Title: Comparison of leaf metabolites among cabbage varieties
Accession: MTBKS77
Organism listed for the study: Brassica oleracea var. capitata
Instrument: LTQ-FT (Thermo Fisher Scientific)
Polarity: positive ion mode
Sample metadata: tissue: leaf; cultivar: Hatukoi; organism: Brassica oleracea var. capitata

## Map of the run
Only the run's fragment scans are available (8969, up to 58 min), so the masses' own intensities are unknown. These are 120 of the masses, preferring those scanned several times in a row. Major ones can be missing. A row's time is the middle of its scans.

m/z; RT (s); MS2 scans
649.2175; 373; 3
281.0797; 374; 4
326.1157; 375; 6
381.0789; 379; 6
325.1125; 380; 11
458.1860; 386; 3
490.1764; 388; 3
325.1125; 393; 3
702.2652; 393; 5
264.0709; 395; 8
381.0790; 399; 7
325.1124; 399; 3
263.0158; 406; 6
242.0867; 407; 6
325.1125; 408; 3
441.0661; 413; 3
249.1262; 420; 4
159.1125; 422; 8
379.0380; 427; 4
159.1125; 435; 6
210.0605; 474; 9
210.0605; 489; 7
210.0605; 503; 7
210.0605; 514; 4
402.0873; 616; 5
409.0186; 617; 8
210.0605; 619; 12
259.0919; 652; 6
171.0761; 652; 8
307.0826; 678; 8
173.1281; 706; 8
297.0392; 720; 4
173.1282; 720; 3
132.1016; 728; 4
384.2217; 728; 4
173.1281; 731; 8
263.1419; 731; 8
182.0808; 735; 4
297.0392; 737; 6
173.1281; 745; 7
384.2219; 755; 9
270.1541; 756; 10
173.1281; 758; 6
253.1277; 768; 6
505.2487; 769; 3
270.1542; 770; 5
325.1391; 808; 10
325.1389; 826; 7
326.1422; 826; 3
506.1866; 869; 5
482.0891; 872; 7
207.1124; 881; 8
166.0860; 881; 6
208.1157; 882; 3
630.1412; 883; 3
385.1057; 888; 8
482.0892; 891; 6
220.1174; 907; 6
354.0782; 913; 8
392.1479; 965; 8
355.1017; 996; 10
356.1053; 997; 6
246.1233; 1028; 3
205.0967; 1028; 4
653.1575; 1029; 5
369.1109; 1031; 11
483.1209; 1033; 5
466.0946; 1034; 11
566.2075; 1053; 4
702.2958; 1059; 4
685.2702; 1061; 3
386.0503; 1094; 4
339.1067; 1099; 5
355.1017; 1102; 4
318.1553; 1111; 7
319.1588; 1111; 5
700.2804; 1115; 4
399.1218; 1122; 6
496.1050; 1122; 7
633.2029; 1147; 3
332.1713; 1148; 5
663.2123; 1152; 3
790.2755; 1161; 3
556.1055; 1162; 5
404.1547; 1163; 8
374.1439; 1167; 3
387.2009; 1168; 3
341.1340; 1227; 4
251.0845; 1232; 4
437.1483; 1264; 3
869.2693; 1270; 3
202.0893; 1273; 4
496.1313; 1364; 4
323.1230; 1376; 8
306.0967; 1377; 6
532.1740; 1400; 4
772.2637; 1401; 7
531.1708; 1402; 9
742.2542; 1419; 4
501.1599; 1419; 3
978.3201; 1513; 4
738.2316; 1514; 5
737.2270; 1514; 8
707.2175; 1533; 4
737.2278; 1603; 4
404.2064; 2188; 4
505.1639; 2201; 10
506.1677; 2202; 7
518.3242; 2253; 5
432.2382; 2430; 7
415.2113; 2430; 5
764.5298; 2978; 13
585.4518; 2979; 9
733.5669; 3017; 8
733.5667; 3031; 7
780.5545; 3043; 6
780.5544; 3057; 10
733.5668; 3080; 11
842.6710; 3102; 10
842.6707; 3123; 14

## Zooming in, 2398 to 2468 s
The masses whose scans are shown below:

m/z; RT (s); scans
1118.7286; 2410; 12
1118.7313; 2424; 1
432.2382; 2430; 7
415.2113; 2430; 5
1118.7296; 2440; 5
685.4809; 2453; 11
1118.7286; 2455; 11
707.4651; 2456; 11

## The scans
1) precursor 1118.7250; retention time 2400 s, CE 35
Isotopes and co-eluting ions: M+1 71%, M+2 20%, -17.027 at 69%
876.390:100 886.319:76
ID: Tentative composition C60H96N9O11+. Another ion of the same compound would help confirm this. Much of the strong signal is not assigned to this ion.

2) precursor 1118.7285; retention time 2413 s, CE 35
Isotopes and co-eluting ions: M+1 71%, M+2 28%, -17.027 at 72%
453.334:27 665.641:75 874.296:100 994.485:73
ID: Tentative composition C60H96N9O11+. Another ion of the same compound would help confirm this. Much of the strong signal is not assigned to this ion.

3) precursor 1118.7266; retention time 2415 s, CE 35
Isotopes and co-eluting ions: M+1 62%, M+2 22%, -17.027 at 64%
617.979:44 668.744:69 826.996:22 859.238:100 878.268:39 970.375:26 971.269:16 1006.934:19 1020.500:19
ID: Tentative composition C60H96N9O11+. Another ion of the same compound would help confirm this. Much of the strong signal is not assigned to this ion.

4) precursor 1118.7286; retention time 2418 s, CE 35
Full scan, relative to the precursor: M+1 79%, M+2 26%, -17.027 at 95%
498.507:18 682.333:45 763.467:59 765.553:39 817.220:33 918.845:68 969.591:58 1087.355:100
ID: Tentative composition C60H96N9O11+. Another ion of the same compound would help confirm this. Confidence 0.86.

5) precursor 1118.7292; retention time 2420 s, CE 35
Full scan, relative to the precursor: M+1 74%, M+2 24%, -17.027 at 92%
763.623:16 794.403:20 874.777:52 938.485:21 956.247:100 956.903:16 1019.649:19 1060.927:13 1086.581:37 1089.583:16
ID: Tentative composition C60H96N9O11+. Another ion of the same compound would help confirm this. Much of the strong signal is not assigned to this ion.

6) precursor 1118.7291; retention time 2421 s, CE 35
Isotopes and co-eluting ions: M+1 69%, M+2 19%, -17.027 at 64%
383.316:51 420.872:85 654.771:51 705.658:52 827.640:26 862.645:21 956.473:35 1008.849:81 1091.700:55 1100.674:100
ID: Tentative composition C60H96N9O11+. Another ion of the same compound would help confirm this. Much of the strong signal is not assigned to this ion.

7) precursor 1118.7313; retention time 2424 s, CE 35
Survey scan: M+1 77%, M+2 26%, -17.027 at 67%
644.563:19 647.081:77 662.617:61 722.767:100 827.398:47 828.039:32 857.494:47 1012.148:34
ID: Tentative composition C60H96N9O11+. Another ion of the same compound would help confirm this. Much of the strong signal is not assigned to this ion.

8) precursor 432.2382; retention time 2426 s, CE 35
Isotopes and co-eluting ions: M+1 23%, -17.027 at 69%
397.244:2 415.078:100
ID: Tentative composition C24H34NO6+. This scan alone may not settle the call. Much of the strong signal is not assigned to this ion.

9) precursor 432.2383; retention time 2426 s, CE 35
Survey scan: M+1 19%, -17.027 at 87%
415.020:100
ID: Tentative composition C24H34NO6+. This scan alone may not settle the call. Much of the strong signal is not assigned to this ion.

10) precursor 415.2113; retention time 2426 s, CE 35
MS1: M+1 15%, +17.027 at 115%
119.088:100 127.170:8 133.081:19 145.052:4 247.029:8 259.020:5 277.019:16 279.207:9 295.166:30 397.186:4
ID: Tentative composition C24H31O6+. Another ion of the same compound would help confirm this. Much of the strong signal is not assigned to this ion.

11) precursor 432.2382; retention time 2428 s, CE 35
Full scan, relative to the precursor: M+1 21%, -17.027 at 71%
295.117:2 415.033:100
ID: Tentative composition C24H34NO6+. This scan alone may not settle the call. Much of the strong signal is not assigned to this ion.

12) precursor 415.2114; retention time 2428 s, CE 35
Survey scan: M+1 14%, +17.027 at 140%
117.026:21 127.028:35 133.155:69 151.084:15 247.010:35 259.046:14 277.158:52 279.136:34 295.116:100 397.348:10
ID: Tentative composition C24H31O6+. Another ion of the same compound would help confirm this. Much of the strong signal is not assigned to this ion.

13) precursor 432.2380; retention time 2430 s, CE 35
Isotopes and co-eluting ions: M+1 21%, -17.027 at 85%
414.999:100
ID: Tentative composition C24H34NO6+. This scan alone may not settle the call. Much of the strong signal is not assigned to this ion.

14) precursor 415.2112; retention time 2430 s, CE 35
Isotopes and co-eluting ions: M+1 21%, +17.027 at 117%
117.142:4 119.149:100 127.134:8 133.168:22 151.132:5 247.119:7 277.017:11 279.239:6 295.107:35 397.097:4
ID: Tentative composition C24H31O6+. Another ion of the same compound would help confirm this. Much of the strong signal is not assigned to this ion.

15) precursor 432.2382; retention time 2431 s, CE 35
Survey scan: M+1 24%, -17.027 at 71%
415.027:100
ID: Tentative composition C24H34NO6+. This scan alone may not settle the call. Much of the strong signal is not assigned to this ion.

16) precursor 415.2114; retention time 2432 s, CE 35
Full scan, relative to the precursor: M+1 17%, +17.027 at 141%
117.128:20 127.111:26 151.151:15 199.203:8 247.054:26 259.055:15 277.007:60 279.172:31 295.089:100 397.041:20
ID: Tentative composition C24H31O6+. Another ion of the same compound would help confirm this. Much of the strong signal is not assigned to this ion.

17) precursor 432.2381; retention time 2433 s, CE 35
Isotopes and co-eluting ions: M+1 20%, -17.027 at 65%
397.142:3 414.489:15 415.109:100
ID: Tentative composition C24H34NO6+. This scan alone may not settle the call. Much of the strong signal is not assigned to this ion.

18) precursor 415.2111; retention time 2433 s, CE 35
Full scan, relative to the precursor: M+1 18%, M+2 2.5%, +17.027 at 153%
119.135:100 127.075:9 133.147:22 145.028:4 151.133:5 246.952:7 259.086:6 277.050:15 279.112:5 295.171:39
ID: Tentative composition C24H31O6+. Another ion of the same compound would help confirm this. Much of the strong signal is not assigned to this ion.

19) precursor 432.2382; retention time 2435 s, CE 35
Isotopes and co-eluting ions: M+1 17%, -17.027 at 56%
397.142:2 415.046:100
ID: Tentative composition C24H34NO6+. This scan alone may not settle the call. Much of the strong signal is not assigned to this ion.

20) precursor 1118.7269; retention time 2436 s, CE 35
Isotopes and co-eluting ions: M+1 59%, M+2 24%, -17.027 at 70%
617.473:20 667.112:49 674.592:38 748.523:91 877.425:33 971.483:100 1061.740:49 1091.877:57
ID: Tentative composition C60H96N9O11+. Another ion of the same compound would help confirm this. Much of the strong signal is not assigned to this ion.

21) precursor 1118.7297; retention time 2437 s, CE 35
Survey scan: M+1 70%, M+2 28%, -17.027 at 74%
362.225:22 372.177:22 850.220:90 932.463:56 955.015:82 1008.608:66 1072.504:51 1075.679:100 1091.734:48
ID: Tentative composition C60H96N9O11+. Another ion of the same compound would help confirm this. Much of the strong signal is not assigned to this ion.

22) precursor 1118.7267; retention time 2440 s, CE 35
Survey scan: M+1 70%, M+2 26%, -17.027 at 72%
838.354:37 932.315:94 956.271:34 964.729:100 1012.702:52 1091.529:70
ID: Tentative composition C60H96N9O11+. Another ion of the same compound would help confirm this. Much of the strong signal is not assigned to this ion.

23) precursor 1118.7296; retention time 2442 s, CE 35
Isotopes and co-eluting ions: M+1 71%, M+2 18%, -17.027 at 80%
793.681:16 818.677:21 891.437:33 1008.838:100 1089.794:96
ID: Tentative composition C60H96N9O11+. Another ion of the same compound would help confirm this. Much of the strong signal is not assigned to this ion.

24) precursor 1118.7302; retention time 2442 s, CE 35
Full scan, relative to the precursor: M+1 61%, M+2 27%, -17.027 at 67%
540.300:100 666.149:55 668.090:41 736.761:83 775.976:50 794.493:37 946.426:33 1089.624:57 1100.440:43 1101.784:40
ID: Tentative composition C60H96N9O11+. Another ion of the same compound would help confirm this. Much of the strong signal is not assigned to this ion.

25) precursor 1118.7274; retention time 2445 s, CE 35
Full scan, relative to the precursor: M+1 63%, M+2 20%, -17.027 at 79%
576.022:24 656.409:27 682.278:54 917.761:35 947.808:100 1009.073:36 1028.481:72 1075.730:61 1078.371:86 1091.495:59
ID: Tentative composition C60H96N9O11+. Another ion of the same compound would help confirm this. Much of the strong signal is not assigned to this ion.

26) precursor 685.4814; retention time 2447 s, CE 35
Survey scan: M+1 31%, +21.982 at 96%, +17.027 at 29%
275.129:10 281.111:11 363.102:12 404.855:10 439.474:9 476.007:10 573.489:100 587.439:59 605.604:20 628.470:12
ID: Tentative composition C38H70O8P+. Confidence 0.57.
Candidates for C38H69O8P [M+H]+, with the chance of each:
CCCCC=CCC=CCCCCCCCC(=O)OC(COC(=O)CCCCCCCC=CCCCCCCC)COP(=O)(O)OC: 12%
CCCCCC=CCC=CCCCCCCCC(=O)OC(COC(=O)CCCCCCCC=CCCCCCC)COP(=O)(O)OC: 9%
CCCCCC=CCC=CCC=CCCCCCCCCC(=O)OC(COC(=O)CCCCCCCCCCC)COP(=O)(O)OC: 8%
CCCC=CCC=CCCCCCCCC(=O)OC(COC(=O)CCCCCCCC=CCCCCCCCC)COP(=O)(O)OC: 5%
CCCCCC=CCCCCCCCC(=O)OCC(COP(=O)(O)OC)OC(=O)CCCCCCCC=CCC=CCCCCCC: 5%
other: 61%
Peaks:
275.129 C16H19O4+
573.489 C37H65O4+
587.439 C33H64O6P+ (C5H6O2 lost)

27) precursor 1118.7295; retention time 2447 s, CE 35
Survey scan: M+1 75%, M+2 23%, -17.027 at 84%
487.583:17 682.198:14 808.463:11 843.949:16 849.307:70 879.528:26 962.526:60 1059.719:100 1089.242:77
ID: Tentative composition C60H96N9O11+. Another ion of the same compound would help confirm this. Confidence 0.73.
Peaks:
962.526 C49H72N9O11+

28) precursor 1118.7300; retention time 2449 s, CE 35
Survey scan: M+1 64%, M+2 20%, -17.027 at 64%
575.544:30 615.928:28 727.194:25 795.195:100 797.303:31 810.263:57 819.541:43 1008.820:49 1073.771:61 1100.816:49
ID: Tentative composition C60H96N9O11+. Another ion of the same compound would help confirm this. Much of the strong signal is not assigned to this ion.

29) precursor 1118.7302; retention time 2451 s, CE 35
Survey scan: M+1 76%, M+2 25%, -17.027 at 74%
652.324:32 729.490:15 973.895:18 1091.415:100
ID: Tentative composition C60H96N9O11+. Another ion of the same compound would help confirm this. Much of the strong signal is not assigned to this ion.

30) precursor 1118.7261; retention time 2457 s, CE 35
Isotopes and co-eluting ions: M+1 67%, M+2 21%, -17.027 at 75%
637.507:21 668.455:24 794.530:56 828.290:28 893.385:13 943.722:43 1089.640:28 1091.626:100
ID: Tentative composition C60H96N9O11+. Another ion of the same compound would help confirm this. Much of the strong signal is not assigned to this ion.

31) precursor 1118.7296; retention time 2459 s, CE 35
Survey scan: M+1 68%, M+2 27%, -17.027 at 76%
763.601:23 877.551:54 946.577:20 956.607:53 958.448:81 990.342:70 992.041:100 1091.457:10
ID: Tentative composition C60H96N9O11+. Another ion of the same compound would help confirm this. Much of the strong signal is not assigned to this ion.

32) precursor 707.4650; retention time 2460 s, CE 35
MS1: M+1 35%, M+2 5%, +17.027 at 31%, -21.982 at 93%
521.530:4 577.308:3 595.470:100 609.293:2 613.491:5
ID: Tentative composition C38H69NaO8P+. Another ion of the same compound would help confirm this.

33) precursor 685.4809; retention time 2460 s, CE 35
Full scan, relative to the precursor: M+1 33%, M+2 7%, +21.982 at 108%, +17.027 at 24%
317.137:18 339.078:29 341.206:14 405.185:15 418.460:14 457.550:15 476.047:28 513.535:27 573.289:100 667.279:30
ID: Tentative composition C38H70O8P+. This scan alone may not settle the call. Much of the strong signal is not assigned to this ion.

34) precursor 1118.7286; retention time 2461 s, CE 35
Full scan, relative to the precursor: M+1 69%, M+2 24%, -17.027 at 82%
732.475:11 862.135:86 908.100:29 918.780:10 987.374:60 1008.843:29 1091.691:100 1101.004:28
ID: Tentative composition C60H96N9O11+. Another ion of the same compound would help confirm this. Much of the strong signal is not assigned to this ion.

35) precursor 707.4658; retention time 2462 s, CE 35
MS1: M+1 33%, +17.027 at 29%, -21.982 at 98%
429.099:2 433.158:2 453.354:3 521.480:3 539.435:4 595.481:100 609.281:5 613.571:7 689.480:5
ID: Tentative composition C38H69NaO8P+. Another ion of the same compound would help confirm this.

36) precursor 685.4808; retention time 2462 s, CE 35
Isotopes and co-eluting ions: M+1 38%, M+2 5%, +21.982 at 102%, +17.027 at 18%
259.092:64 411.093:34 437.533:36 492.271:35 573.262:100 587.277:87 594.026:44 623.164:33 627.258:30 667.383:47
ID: Tentative composition C38H70O8P+. This scan alone may not settle the call. Much of the strong signal is not assigned to this ion.

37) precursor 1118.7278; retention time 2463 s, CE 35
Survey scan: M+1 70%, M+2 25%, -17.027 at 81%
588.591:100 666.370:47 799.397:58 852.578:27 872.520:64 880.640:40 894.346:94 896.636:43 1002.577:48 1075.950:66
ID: Tentative composition C60H96N9O11+. Another ion of the same compound would help confirm this. Confidence 0.72.
Peaks:
799.397 C38H55N8O11+

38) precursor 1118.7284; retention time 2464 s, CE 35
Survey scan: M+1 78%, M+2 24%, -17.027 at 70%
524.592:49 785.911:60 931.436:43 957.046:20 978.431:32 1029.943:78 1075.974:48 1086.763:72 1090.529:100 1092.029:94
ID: Tentative composition C60H96N9O11+. Another ion of the same compound would help confirm this. Much of the strong signal is not assigned to this ion.

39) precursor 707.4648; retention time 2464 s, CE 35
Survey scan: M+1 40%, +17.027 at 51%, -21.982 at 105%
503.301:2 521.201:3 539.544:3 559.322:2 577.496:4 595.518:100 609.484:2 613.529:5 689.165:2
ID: Tentative composition C38H69NaO8P+. Another ion of the same compound would help confirm this. Much of the strong signal is not assigned to this ion.

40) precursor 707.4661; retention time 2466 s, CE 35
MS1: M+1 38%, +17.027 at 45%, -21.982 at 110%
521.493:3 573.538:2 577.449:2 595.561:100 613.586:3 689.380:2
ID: Tentative composition C38H69NaO8P+. Another ion of the same compound would help confirm this. Much of the strong signal is not assigned to this ion.

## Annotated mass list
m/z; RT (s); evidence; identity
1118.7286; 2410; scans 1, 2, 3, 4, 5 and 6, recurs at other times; tentatively C60H96N9O11+ (the spectrum may be mixed) (perhaps background, or a peak's tail)
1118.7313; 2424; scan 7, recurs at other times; tentatively C60H96N9O11+ (the spectrum may be mixed) (perhaps background, or a peak's tail)
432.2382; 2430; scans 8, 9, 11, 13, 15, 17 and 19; tentatively C24H34NO6+ (the spectrum may be mixed)
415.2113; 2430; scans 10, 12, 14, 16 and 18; tentatively C24H31O6+ (the spectrum may be mixed)
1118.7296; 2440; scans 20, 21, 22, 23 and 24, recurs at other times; tentatively C60H96N9O11+ (the spectrum may be mixed) (perhaps background, or a peak's tail)
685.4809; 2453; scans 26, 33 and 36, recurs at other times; tentatively C38H70O8P+ (perhaps background, or a peak's tail)
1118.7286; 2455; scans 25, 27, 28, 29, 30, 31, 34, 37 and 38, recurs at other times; tentatively C60H96N9O11+ (the spectrum may be mixed) (perhaps background, or a peak's tail)
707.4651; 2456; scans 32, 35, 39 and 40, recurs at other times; tentatively C38H69NaO8P+ (perhaps background, or a peak's tail)